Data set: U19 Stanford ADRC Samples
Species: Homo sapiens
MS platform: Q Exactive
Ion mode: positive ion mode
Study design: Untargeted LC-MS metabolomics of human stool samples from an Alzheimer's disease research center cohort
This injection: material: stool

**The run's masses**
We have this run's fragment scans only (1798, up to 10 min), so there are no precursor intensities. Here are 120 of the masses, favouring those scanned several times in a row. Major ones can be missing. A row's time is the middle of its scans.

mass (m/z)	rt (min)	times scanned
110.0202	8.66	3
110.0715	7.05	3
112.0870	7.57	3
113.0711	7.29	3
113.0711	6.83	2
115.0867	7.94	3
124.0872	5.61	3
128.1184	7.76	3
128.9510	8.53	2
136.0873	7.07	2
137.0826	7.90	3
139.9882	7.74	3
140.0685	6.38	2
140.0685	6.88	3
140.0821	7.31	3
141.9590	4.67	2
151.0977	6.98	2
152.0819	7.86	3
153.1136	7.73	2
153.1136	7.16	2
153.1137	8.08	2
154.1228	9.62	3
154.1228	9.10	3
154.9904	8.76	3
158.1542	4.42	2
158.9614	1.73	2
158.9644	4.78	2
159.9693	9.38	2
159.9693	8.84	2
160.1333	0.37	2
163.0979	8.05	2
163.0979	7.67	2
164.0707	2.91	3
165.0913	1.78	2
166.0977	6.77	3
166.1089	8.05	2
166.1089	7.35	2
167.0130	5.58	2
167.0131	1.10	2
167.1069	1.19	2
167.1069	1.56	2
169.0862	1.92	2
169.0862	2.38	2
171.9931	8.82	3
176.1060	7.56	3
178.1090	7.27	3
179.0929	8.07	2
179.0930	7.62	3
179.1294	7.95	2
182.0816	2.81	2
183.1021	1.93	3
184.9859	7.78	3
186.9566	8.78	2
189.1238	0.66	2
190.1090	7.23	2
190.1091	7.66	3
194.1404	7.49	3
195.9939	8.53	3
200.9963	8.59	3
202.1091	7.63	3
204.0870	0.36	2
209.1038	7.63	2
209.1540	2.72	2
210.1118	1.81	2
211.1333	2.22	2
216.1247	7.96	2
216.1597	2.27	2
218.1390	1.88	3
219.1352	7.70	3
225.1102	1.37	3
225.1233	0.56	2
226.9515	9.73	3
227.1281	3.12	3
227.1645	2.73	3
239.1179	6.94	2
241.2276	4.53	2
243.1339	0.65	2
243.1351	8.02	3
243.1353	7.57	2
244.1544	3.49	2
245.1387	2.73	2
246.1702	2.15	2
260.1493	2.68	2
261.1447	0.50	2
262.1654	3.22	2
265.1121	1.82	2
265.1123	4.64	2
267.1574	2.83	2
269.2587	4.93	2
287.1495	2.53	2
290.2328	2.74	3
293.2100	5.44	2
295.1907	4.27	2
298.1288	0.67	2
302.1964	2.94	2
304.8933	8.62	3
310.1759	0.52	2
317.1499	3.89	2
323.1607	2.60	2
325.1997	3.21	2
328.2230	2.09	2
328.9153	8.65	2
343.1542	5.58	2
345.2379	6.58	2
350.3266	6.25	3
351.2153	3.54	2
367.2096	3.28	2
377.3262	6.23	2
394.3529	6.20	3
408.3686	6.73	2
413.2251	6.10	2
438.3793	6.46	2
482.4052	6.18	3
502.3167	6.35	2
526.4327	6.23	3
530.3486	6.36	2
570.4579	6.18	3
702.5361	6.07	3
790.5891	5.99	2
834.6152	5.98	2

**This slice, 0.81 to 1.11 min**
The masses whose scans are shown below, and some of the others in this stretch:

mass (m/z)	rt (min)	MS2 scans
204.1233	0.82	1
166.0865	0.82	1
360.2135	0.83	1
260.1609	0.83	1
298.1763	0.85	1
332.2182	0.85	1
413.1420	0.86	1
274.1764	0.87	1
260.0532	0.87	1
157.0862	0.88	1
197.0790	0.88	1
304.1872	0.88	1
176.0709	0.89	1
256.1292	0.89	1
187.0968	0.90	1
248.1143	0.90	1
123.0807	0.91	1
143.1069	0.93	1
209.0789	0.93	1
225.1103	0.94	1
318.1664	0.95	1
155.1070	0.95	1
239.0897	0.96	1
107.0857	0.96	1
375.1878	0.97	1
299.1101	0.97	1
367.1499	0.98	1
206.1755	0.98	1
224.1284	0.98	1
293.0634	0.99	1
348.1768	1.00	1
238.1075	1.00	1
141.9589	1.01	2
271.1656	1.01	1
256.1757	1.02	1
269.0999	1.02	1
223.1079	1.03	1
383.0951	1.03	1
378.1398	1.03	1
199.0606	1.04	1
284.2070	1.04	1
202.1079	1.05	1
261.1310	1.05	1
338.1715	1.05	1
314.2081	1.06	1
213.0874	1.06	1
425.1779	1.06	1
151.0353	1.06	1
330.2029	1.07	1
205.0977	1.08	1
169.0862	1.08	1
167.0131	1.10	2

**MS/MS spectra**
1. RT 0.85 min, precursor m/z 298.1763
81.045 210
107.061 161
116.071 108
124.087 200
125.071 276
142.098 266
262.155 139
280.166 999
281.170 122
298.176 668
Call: Ion C14H24N3O4+, likely [M+H]+ of C14H23N3O4; structure open. (p = 0.92). Class: Fatty Acyls.
Candidates for C14H23N3O4 [M+H]+, with the chance of each: O=C(O)CCCCCCC(=O)NC(CO)Cc1cnc[nH]1 (in silico) (0.20); none of these (0.80)
Peak assignments: m/z 81.045 C4H5N2+; m/z 107.061 C6H7N2+; m/z 116.071 C5H10NO2+; m/z 124.087 C6H10N3+; m/z 125.071 C6H9N2O+; m/z 142.098 C6H12N3O+; m/z 262.155 C14H20N3O2+; m/z 280.166 C14H22N3O3+; m/z 298.176 C14H24N3O4+ (precursor)

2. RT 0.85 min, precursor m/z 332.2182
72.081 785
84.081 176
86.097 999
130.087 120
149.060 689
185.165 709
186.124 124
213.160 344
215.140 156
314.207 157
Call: Ion C15H30N3O5+, likely [M+H]+ of C15H29N3O5; structure open. (p = 0.94).
Candidates for C15H29N3O5 [M+H]+, with the chance of each: Leu-Val-Thr, CC(C)CC(N)C(=O)NC(C(=O)NC(C(=O)O)C(C)O)C(C)C (0.08); Ile-Val-Thr, CCC(C)C(N)C(=O)NC(C(=O)NC(C(=O)O)C(C)O)C(C)C (0.03); none of these (0.89)
Peak assignments: m/z 72.081 C4H10N+; m/z 84.081 C5H10N+; m/z 86.097 C5H12N+; m/z 130.087 C6H12NO2+; m/z 149.060 C9H9O2+; m/z 185.165 C10H21N2O+; m/z 186.124 C8H16N3O2+; m/z 213.160 C11H21N2O2+; m/z 215.140 C10H19N2O3+; m/z 314.207 C15H28N3O4+

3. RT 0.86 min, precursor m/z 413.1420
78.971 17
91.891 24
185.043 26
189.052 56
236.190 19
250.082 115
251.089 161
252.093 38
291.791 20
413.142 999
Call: Tentatively COc1cc(CC(O)CO)cc(OC)c1OC1OC(CO)C(O)C(O)C1O or a related isomer (C17H26O10, [M+Na]+). (p = 0.60).
Peak assignments: m/z 185.043 C6H10NaO5+; m/z 189.052 C9H10NaO3+; m/z 250.082 C11H15NaO5+•; m/z 251.089 C11H16NaO5+; m/z 413.142 C17H26NaO10+ (precursor)

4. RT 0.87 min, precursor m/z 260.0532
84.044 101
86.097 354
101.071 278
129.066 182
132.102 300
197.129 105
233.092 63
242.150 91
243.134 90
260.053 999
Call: The ion is C11H11NNaO5+. This ion alone may not settle the call.

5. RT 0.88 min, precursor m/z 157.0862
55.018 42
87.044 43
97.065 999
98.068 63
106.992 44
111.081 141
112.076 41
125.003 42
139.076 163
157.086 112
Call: Ion C8H13O3+, likely [M+H]+ of C8H12O3; structure open. (p = 0.87).
Candidates for C8H12O3 [M+H]+, with the chance of each: 6-(2-oxopropyl)oxan-2-one, CC(=O)CC1CCCC(=O)O1 (0.14); 5-butanoyloxolan-2-one, CCCC(=O)C1CCC(=O)O1 (0.08); 3-(3-oxobutyl)oxolan-2-one, CC(=O)CCC1CCOC1=O (0.04); none of these (0.74)
Peak assignments: m/z 55.018 C3H3O+; m/z 87.044 C4H7O2+; m/z 97.065 C6H9O+; m/z 111.081 C7H11O+; m/z 139.076 C8H11O2+; m/z 157.086 C8H13O3+ (precursor)

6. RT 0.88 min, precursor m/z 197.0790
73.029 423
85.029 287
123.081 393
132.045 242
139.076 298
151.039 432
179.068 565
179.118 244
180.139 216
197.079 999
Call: Mass differences fit H2O to 179.068. Small ions: 123.081 C8H11O+, 85.029 C4H5O2+, 73.029 C3H5O2+. No confident formula. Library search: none.

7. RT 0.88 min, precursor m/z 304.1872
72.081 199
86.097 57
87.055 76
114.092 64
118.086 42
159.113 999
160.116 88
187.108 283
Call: Tentatively Ser-Val-Val, CC(C)C(NC(=O)C(NC(=O)C(N)CO)C(C)C)C(=O)O or a related isomer (C13H25N3O5, [M+H]+). (p = 0.66).
Peak assignments: m/z 72.081 C4H10N+; m/z 86.097 C5H12N+; m/z 87.055 C3H7N2O+; m/z 114.092 C6H12NO+; m/z 118.086 C5H12NO2+; m/z 159.113 C7H15N2O2+; m/z 187.108 C8H15N2O3+

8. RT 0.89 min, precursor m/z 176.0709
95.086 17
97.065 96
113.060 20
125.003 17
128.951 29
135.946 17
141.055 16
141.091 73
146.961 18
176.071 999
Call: The ion is C10H10NO2+. Possibly formed in the source.

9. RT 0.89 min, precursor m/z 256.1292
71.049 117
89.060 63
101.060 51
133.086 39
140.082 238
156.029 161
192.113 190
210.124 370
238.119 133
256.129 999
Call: Ion C11H18N3O4+, likely [M+H]+ of C11H17N3O4; structure open. (p = 0.92).
Peak assignments: m/z 71.049 C4H7O+; m/z 89.060 C4H9O2+; m/z 101.060 C5H9O2+; m/z 133.086 C6H13O3+; m/z 140.082 C6H10N3O+; m/z 156.029 C6H6NO4+; m/z 192.113 C10H14N3O+; m/z 210.124 C10H16N3O2+; m/z 238.119 C11H16N3O3+; m/z 256.129 C11H18N3O4+ (precursor)

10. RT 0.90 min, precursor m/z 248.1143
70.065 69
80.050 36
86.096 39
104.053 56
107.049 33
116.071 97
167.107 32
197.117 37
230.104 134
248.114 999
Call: Tentative composition C11H14N5O2+. A better scan would help confirm this. (p = 0.72).
Peak assignments: m/z 70.065 C4H8N+; m/z 80.050 C5H6N+; m/z 107.049 C7H7O+; m/z 116.071 C5H10NO2+; m/z 230.104 C11H12N5O+; m/z 248.114 C11H14N5O2+ (precursor)

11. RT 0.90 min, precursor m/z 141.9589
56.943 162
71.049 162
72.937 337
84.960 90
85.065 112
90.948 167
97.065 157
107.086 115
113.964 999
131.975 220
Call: Reads as inorganic or metal-containing ion. (p = 0.80)

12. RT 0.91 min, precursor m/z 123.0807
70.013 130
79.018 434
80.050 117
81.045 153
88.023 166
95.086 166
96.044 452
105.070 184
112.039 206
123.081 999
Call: Ion C8H11O+, likely [M+H]+ of C8H10O; structure open.

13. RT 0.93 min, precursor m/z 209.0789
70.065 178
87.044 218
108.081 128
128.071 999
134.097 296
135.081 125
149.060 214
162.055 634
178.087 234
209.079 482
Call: Small ions: 128.071 C6H10NO2+, 87.044 C4H7O2+, 70.065 C4H8N+. Commonly read as 70.065 (proline immonium), though other structures fit. No confident formula. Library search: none.

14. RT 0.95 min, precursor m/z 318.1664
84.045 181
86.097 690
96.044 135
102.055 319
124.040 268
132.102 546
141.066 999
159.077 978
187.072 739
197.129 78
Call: Tentatively Gly-Glu-Leu, CC(C)CC(NC(=O)C(CCC(=O)O)NC(=O)CN)C(=O)O or a related isomer (C13H23N3O6, [M+H]+). (p = 0.51).
Candidates for C13H23N3O6 [M+H]+, with the chance of each: Gly-Glu-Leu, CC(C)CC(NC(=O)C(CCC(=O)O)NC(=O)CN)C(=O)O (0.33); Gly-Glu-Ile, CCC(C)C(NC(=O)C(CCC(=O)O)NC(=O)CN)C(=O)O (0.09); none of these (0.58)
Peak assignments: m/z 84.045 C4H6NO+; m/z 86.097 C5H12N+; m/z 96.044 C5H6NO+; m/z 102.055 C4H8NO2+; m/z 124.040 C6H6NO2+; m/z 132.102 C6H14NO2+; m/z 141.066 C6H9N2O2+; m/z 159.077 C6H11N2O3+; m/z 187.072 C7H11N2O4+; m/z 197.129 C10H17N2O2+

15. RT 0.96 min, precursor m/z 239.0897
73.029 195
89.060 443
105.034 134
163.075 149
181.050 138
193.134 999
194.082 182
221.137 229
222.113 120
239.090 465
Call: Small ions: 89.060 C4H9O2+, 73.029 C3H5O2+. Commonly read as 89.060 (polyethylene glycol unit), though other structures fit. No confident formula. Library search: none.

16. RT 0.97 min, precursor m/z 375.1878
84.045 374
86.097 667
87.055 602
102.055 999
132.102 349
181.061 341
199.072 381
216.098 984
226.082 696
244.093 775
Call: Tentatively Asn-Glu-Ile, CCC(C)C(NC(=O)C(CCC(=O)O)NC(=O)C(N)CC(N)=O)C(=O)O or a related isomer (C15H26N4O7, [M+H]+). (p = 0.52).
Candidates for C15H26N4O7 [M+H]+, with the chance of each: Asn-Glu-Ile, CCC(C)C(NC(=O)C(CCC(=O)O)NC(=O)C(N)CC(N)=O)C(=O)O (0.34); Asn-Glu-Leu, CC(C)CC(NC(=O)C(CCC(=O)O)NC(=O)C(N)CC(N)=O)C(=O)O (0.03); none of these (0.63)
Peak assignments: m/z 84.045 C4H6NO+; m/z 86.097 C5H12N+; m/z 87.055 C3H7N2O+; m/z 102.055 C4H8NO2+; m/z 132.102 C6H14NO2+; m/z 181.061 C8H9N2O3+; m/z 199.072 C8H11N2O4+; m/z 216.098 C8H14N3O4+; m/z 226.082 C9H12N3O4+; m/z 244.093 C9H14N3O5+

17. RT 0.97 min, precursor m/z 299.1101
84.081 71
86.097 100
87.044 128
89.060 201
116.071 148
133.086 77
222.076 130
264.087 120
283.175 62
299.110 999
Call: Tentative composition C10H15N6O5+. This ion alone may not settle the call. (p = 0.53).
Peak assignments: m/z 84.081 C5H10N+; m/z 86.097 C5H12N+; m/z 87.044 C4H7O2+; m/z 89.060 C4H9O2+; m/z 116.071 C5H10NO2+; m/z 133.086 C6H13O3+; m/z 222.076 C9H10N4O3+•; m/z 299.110 C10H15N6O5+ (precursor)

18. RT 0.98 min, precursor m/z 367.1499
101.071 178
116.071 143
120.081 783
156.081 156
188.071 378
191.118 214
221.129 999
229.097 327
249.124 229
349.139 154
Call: Ion C17H23N2O7+, likely [M+H]+ of C17H22N2O7; structure open. (p = 0.93).
Candidates for C17H22N2O7 [M+H]+, with the chance of each: 1-beta-D-Glucopyranosyl-L-tryptophan, NC(Cc1cn(C2OC(CO)C(O)C(O)C2O)c2ccccc12)C(=O)O (0.09); Tryptophan 2-C-mannoside, NC(Cc1c(C2OC(CO)C(O)C(O)C2O)[nH]c2ccccc12)C(=O)O (0.06); none of these (0.85)
Peak assignments: m/z 101.071 C4H9N2O+; m/z 116.071 C5H10NO2+; m/z 120.081 C8H10N+; m/z 156.081 C11H10N+; m/z 188.071 C11H10NO2+; m/z 191.118 C11H15N2O+; m/z 221.129 C12H17N2O2+; m/z 229.097 C13H13N2O2+; m/z 249.124 C13H17N2O3+; m/z 349.139 C17H21N2O6+

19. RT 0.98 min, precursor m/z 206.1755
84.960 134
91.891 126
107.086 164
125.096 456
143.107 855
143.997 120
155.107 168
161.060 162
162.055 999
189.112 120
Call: Ion C10H24NO3+, likely [M+NH4]+ of C10H20O3; structure open. Some main peaks are unassigned, so the spectrum may be mixed.

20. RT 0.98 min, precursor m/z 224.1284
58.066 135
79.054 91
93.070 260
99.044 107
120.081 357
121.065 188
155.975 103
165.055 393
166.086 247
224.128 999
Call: The ion is C12H18NO3+. A better scan would help confirm this. (p = 0.97).
Peak assignments: m/z 58.066 C3H8N+; m/z 79.054 C6H7+; m/z 93.070 C7H9+; m/z 99.044 C5H7O2+; m/z 120.081 C8H10N+; m/z 121.065 C8H9O+; m/z 165.055 C9H9O3+; m/z 166.086 C9H12NO2+; m/z 224.128 C12H18NO3+ (precursor)

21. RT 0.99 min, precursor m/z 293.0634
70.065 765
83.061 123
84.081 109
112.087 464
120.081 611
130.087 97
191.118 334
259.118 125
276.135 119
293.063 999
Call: Small ions: 130.087 C6H12NO2+, 112.087 C5H10N3+, 84.081 C5H10N+, 83.061 C4H7N2+, 70.065 C4H8N+. Commonly read as 70.065 (proline immonium), though other structures fit. No confident formula. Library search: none.

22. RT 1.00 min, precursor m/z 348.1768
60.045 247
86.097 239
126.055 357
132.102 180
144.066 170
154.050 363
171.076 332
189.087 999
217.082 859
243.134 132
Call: Ion C14H26N3O7+, likely [M+H]+ of C14H25N3O7; structure open. (p = 0.99). Class: Carboxylic acids and derivatives.
Candidates for C14H25N3O7 [M+H]+, with the chance of each: Ser-Glu-Leu, CC(C)CC(NC(=O)C(CCC(=O)O)NC(=O)C(N)CO)C(=O)O (0.24); Ser-Glu-Ile, CCC(C)C(NC(=O)C(CCC(=O)O)NC(=O)C(N)CO)C(=O)O (0.07); none of these (0.69)
Peak assignments: m/z 60.045 C2H6NO+; m/z 86.097 C5H12N+; m/z 126.055 C6H8NO2+; m/z 132.102 C6H14NO2+; m/z 144.066 C6H10NO3+; m/z 154.050 C7H8NO3+; m/z 171.076 C7H11N2O3+; m/z 189.087 C7H13N2O4+; m/z 217.082 C8H13N2O5+; m/z 243.134 C11H19N2O4+

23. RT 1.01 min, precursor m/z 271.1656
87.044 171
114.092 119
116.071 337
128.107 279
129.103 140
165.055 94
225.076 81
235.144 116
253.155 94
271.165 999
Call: Ion C13H23N2O4+, likely [M+H]+ of C13H22N2O4; structure open. (p = 0.84). Class: Carboxylic acids and derivatives.
Peak assignments: m/z 87.044 C4H7O2+; m/z 114.092 C6H12NO+; m/z 116.071 C5H10NO2+; m/z 128.107 C7H14NO+; m/z 129.103 C6H13N2O+; m/z 235.144 C13H19N2O2+; m/z 253.155 C13H21N2O3+; m/z 271.165 C13H23N2O4+ (precursor)

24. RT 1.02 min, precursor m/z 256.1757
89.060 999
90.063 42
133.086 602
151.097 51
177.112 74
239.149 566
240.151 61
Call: pentaethylene glycol, OCCOCCOCCOCCOCCO; C10H22O6, [M+NH4]+. No standard was run. (p = 0.91).
Candidates for C10H22O6 [M+NH4]+, with the chance of each: pentaethylene glycol, OCCOCCOCCOCCOCCO (0.91); none of these (0.09)
Peak assignments: m/z 89.060 C4H9O2+ from *CCOCCO; m/z 133.086 C6H13O3+ from *CCOCCOCCO; m/z 151.097 C6H15O4+ from *OCCOCCOCCO; m/z 177.112 C8H17O4+ from *CCOCCOCCOCCO; m/z 239.149 C10H23O6+

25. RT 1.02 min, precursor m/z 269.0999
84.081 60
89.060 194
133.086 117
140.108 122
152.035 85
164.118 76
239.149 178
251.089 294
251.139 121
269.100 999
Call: Mass differences fit H2O to 251.089. Small ions: 133.086 C6H13O3+, 89.060 C4H9O2+, 84.081 C5H10N+. Commonly read as 133.086 (polyethylene glycol unit), 89.060 (polyethylene glycol unit), 84.081 (lysine or pipecolate immonium), though other structures fit. No confident formula. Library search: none.

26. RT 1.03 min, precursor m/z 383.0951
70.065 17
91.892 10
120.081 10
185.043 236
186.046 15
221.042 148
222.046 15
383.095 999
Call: Ion C15H20NaO10+, likely [M+Na]+ of C15H20O10; structure open. A better scan would help confirm this. (p = 0.92).
Candidates for C15H20O10 [M+Na]+, with the chance of each: Benzoic acid + 1O, 2MeO, O-Hex, COc1cc(C(=O)OC2OC(CO)C(O)C(O)C2O)cc(OC)c1O (0.08); COc1cc(C(=O)OC2OC(CO)C(O)C(O)C2O)cc(O)c1OC (0.05); Glucosyringic acid, COc1cc(C(=O)O)cc(OC)c1OC1OC(CO)C(O)C(O)C1O (0.04); none of these (0.83)
Peak assignments: m/z 185.043 C6H10NaO5+; m/z 221.042 C9H10NaO5+; m/z 383.095 C15H20NaO10+ (precursor)

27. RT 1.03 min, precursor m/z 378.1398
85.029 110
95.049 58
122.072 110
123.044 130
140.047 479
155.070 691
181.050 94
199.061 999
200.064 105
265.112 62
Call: Elutes with scan 26, and the two masses fit one molecule, C15H20O10, as [M+Na]+ there and [M+NH4]+ here. [M+NH4]+ of C15H20O10: Glucosyringic acid, COc1cc(C(=O)O)cc(OC)c1OC1OC(CO)C(O)C(O)C1O, or an isomer much like it. (p = 0.94).
Candidates for C15H20O10 [M+NH4]+, with the chance of each: Glucosyringic acid, COc1cc(C(=O)O)cc(OC)c1OC1OC(CO)C(O)C(O)C1O (0.40); Benzoic acid + 1O, 2MeO, O-Hex, COc1cc(C(=O)OC2OC(CO)C(O)C(O)C2O)cc(OC)c1O (0.12); none of these (0.48)
Peak assignments: m/z 85.029 C4H5O2+; m/z 95.049 C6H7O+; m/z 123.044 C7H7O2+; m/z 140.047 C7H8O3+•; m/z 155.070 C8H11O3+; m/z 181.050 C9H9O4+; m/z 199.061 C9H11O5+

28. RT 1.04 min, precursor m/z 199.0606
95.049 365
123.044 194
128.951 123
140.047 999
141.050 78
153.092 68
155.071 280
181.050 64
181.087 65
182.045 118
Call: Tentative: Syringic acid (C9H10O5, [M+H]+), OC(=O)c1cc(OC)c(O)c(OC)c1, or a close isomer.
Peak assignments: m/z 95.049 C6H7O+; m/z 123.044 C7H7O2+; m/z 140.047 C7H8O3+•; m/z 155.071 C8H11O3+; m/z 181.050 C9H9O4+

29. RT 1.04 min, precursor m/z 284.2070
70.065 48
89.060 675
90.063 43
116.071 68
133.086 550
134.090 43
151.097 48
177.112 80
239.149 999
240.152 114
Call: Tentatively 3,6,9,12,15-Pentaoxaheptadecan-1-ol, CCOCCOCCOCCOCCOCCO (C12H26O6, [M+NH4]+). (p = 0.54).
Candidates for C12H26O6 [M+NH4]+, with the chance of each: 3,6,9,12,15-Pentaoxaheptadecan-1-ol, CCOCCOCCOCCOCCOCCO (0.54); none of these (0.46)
Peak assignments: m/z 89.060 C4H9O2+; m/z 133.086 C6H13O3+; m/z 151.097 C6H15O4+; m/z 239.149 C10H23O6+

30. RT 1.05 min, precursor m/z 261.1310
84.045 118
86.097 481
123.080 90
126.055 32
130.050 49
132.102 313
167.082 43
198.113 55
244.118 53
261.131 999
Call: Comes out with scan 24, and the two masses fit one molecule, C10H22O6, as [M+NH4]+ there and [M+Na]+ here. Without that clue: Small ions: 167.082 C8H11N2O2+, 132.102 C6H14NO2+, 126.055 C6H8NO2+, 86.097 C5H12N+, 84.045 C4H6NO+. Commonly read as 86.097 (leucine or isoleucine immonium), 84.045 (glutamate or glutamine fragment), though other structures fit. Ranked ion formulas (unconfirmed): C8H17N6O4+ 0.21. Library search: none.

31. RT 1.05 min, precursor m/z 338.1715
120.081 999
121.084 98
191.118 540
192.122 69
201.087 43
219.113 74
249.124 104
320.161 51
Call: Tentatively Ala-Phe-Thr, CC(N)C(=O)NC(Cc1ccccc1)C(=O)NC(C(=O)O)C(C)O or a related isomer (C16H23N3O5, [M+H]+). (p = 0.51).
Candidates for C16H23N3O5 [M+H]+, with the chance of each: Ala-Phe-Thr, CC(N)C(=O)NC(Cc1ccccc1)C(=O)NC(C(=O)O)C(C)O (0.15); none of these (0.85)
Peak assignments: m/z 120.081 C8H10N+; m/z 191.118 C11H15N2O+; m/z 201.087 C8H13N2O4+; m/z 219.113 C12H15N2O2+; m/z 249.124 C13H17N2O3+; m/z 320.161 C16H22N3O4+

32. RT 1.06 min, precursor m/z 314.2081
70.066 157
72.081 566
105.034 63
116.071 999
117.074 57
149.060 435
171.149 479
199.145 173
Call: Tentatively Val-Val-Pro, CC(C)C(N)C(=O)NC(C(=O)N1CCCC1C(=O)O)C(C)C or a related isomer (C15H27N3O4, [M+H]+). (p = 0.59). Class: Carboxylic acids and derivatives.
Peak assignments: m/z 70.066 C4H8N+; m/z 72.081 C4H10N+; m/z 105.034 C7H5O+; m/z 116.071 C5H10NO2+; m/z 149.060 C9H9O2+; m/z 171.149 C9H19N2O+; m/z 199.145 C10H19N2O2+

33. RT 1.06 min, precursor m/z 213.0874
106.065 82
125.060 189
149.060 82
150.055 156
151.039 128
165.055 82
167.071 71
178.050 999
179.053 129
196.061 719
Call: Ion C9H13N2O4+, likely [M+NH4]+ of C9H9NO4; structure open. (p = 0.74).
Candidates for C9H9NO4 [M+NH4]+, with the chance of each: N-Acetyl Mesalazine, CC(=O)Nc1ccc(O)c(C(=O)O)c1 (0.06); 2-Hydroxy-7-methoxy-2H-1,4-benzoxazin-3(4H)-one, COc1ccc2c(c1)OC(O)C(=O)N2 (0.04); none of these (0.90)
Peak assignments: m/z 106.065 C7H8N+; m/z 125.060 C7H9O2+; m/z 150.055 C8H8NO2+; m/z 151.039 C8H7O3+; m/z 178.050 C9H8NO3+; m/z 196.061 C9H10NO4+

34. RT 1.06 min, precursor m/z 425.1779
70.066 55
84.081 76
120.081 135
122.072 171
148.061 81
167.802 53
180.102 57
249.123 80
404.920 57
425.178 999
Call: Small ions: 148.061 C5H10NO4+, 122.072 C6H8N3+, 120.081 C8H10N+, 84.081 C5H10N+, 70.066 C4H8N+. Commonly read as 120.081 (phenylalanine immonium), 84.081 (lysine or pipecolate immonium), 70.066 (proline immonium), though other structures fit. No confident formula. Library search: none.

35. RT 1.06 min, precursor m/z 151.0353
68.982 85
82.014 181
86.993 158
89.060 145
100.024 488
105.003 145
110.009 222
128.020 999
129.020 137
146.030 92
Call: Likely magnesium adduct ion: MgC5H7N2O2+. (p = 0.79)

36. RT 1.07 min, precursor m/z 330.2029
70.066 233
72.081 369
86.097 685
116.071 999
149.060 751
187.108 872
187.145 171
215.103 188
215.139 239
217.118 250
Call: Ion C15H28N3O5+, likely [M+H]+ of C15H27N3O5; structure open. (p = 0.92).
Candidates for C15H27N3O5 [M+H]+, with the chance of each: Thr-Ile-Pro, CCC(C)C(NC(=O)C(N)C(C)O)C(=O)N1CCCC1C(=O)O (0.08); Thr-Leu-Pro, CC(C)CC(NC(=O)C(N)C(C)O)C(=O)N1CCCC1C(=O)O (0.04); none of these (0.88)
Peak assignments: m/z 70.066 C4H8N+; m/z 72.081 C4H10N+; m/z 86.097 C5H12N+; m/z 116.071 C5H10NO2+; m/z 149.060 C9H9O2+; m/z 187.108 C8H15N2O3+; m/z 187.145 C9H19N2O2+; m/z 215.103 C9H15N2O4+; m/z 215.139 C10H19N2O3+; m/z 217.118 C9H17N2O4+

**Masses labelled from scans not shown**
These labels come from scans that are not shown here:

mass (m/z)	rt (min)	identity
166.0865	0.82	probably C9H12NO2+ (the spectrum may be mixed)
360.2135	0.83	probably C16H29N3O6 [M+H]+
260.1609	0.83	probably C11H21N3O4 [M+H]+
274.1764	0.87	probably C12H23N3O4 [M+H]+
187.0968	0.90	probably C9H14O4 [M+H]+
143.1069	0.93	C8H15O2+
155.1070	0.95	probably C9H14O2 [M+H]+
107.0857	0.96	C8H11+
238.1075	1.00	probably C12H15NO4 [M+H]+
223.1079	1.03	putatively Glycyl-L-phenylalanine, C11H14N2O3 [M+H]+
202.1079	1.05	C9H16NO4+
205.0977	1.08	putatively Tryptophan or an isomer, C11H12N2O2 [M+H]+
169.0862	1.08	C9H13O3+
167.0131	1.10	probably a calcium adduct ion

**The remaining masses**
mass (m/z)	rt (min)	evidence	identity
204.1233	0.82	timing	probably [M+NH4]+ of the molecule that gives 187.0968 (C9H14O4)
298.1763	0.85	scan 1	probably C14H23N3O4 [M+H]+
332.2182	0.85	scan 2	probably C15H29N3O5 [M+H]+
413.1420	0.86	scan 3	tentatively COc1cc(CC(O)CO)cc(OC)c1OC1OC(CO)C(O)C(O)C1O or an isomer, C17H26O10 [M+Na]+
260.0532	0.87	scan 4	probably C11H11NNaO5+
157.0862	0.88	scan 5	probably C8H12O3 [M+H]+
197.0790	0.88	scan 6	unlabelled
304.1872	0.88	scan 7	tentatively Ser-Val-Val or an isomer, C13H25N3O5 [M+H]+
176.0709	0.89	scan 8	probably C10H10NO2+
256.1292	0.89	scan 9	probably C11H17N3O4 [M+H]+
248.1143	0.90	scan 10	tentatively C11H14N5O2+
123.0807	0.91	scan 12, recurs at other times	probably C8H10O [M+H]+ (perhaps background, or a peak's tail)
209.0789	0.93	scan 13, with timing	probably [M+Na]+ of the molecule that gives 187.0968 (C9H14O4)
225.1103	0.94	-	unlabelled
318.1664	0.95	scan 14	tentatively Gly-Glu-Leu or an isomer, C13H23N3O6 [M+H]+
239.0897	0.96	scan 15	unlabelled
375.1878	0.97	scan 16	tentatively Asn-Glu-Ile or an isomer, C15H26N4O7 [M+H]+
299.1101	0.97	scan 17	tentatively C10H15N6O5+
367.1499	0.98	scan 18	probably C17H22N2O7 [M+H]+
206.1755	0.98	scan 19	probably C10H20O3 [M+NH4]+ (the spectrum may be mixed)
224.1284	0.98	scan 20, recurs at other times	probably C12H18NO3+ (perhaps background, or a peak's tail)
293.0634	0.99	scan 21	unlabelled
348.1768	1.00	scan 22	probably C14H25N3O7 [M+H]+
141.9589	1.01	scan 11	probably an inorganic or metal-containing ion
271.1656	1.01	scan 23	probably C13H22N2O4 [M+H]+
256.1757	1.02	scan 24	pentaethylene glycol, C10H22O6 [M+NH4]+, usually a lab contaminant
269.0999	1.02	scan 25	unlabelled
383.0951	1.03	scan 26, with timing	probably [M+Na]+ of the molecule that gives 378.1398 (Glucosyringic acid or an isomer)
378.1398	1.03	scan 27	Glucosyringic acid or an isomer, C15H20O10 [M+NH4]+
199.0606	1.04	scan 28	tentatively Syringic acid or an isomer, C9H10O5 [M+H]+
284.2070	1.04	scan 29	tentatively 3,6,9,12,15-Pentaoxaheptadecan-1-ol, C12H26O6 [M+NH4]+, usually a lab contaminant
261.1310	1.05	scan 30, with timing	probably [M+Na]+ of the molecule that gives 256.1757 (pentaethylene glycol), usually a lab contaminant
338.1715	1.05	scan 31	tentatively Ala-Phe-Thr or an isomer, C16H23N3O5 [M+H]+
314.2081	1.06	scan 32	tentatively Val-Val-Pro or an isomer, C15H27N3O4 [M+H]+
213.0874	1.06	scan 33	probably C9H9NO4 [M+NH4]+
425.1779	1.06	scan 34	unlabelled
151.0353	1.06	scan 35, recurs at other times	probably a magnesium adduct ion (perhaps background, or a peak's tail)
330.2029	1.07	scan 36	probably C15H27N3O5 [M+H]+

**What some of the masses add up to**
- At 0.90 min, 3 masses probably come from one molecule, C9H14O4: 187.0968 [M+H]+, 209.0789 [M+Na]+ and 204.1233 [M+NH4]+.
- At 1.02 min, 2 masses probably come from one molecule, pentaethylene glycol (C10H22O6), usually a lab contaminant: 256.1757 [M+NH4]+ and 261.1310 [M+Na]+.
- At 1.03 min, 2 masses probably come from one molecule, Glucosyringic acid or an isomer (C15H20O10): 378.1398 [M+NH4]+ and 383.0951 [M+Na]+.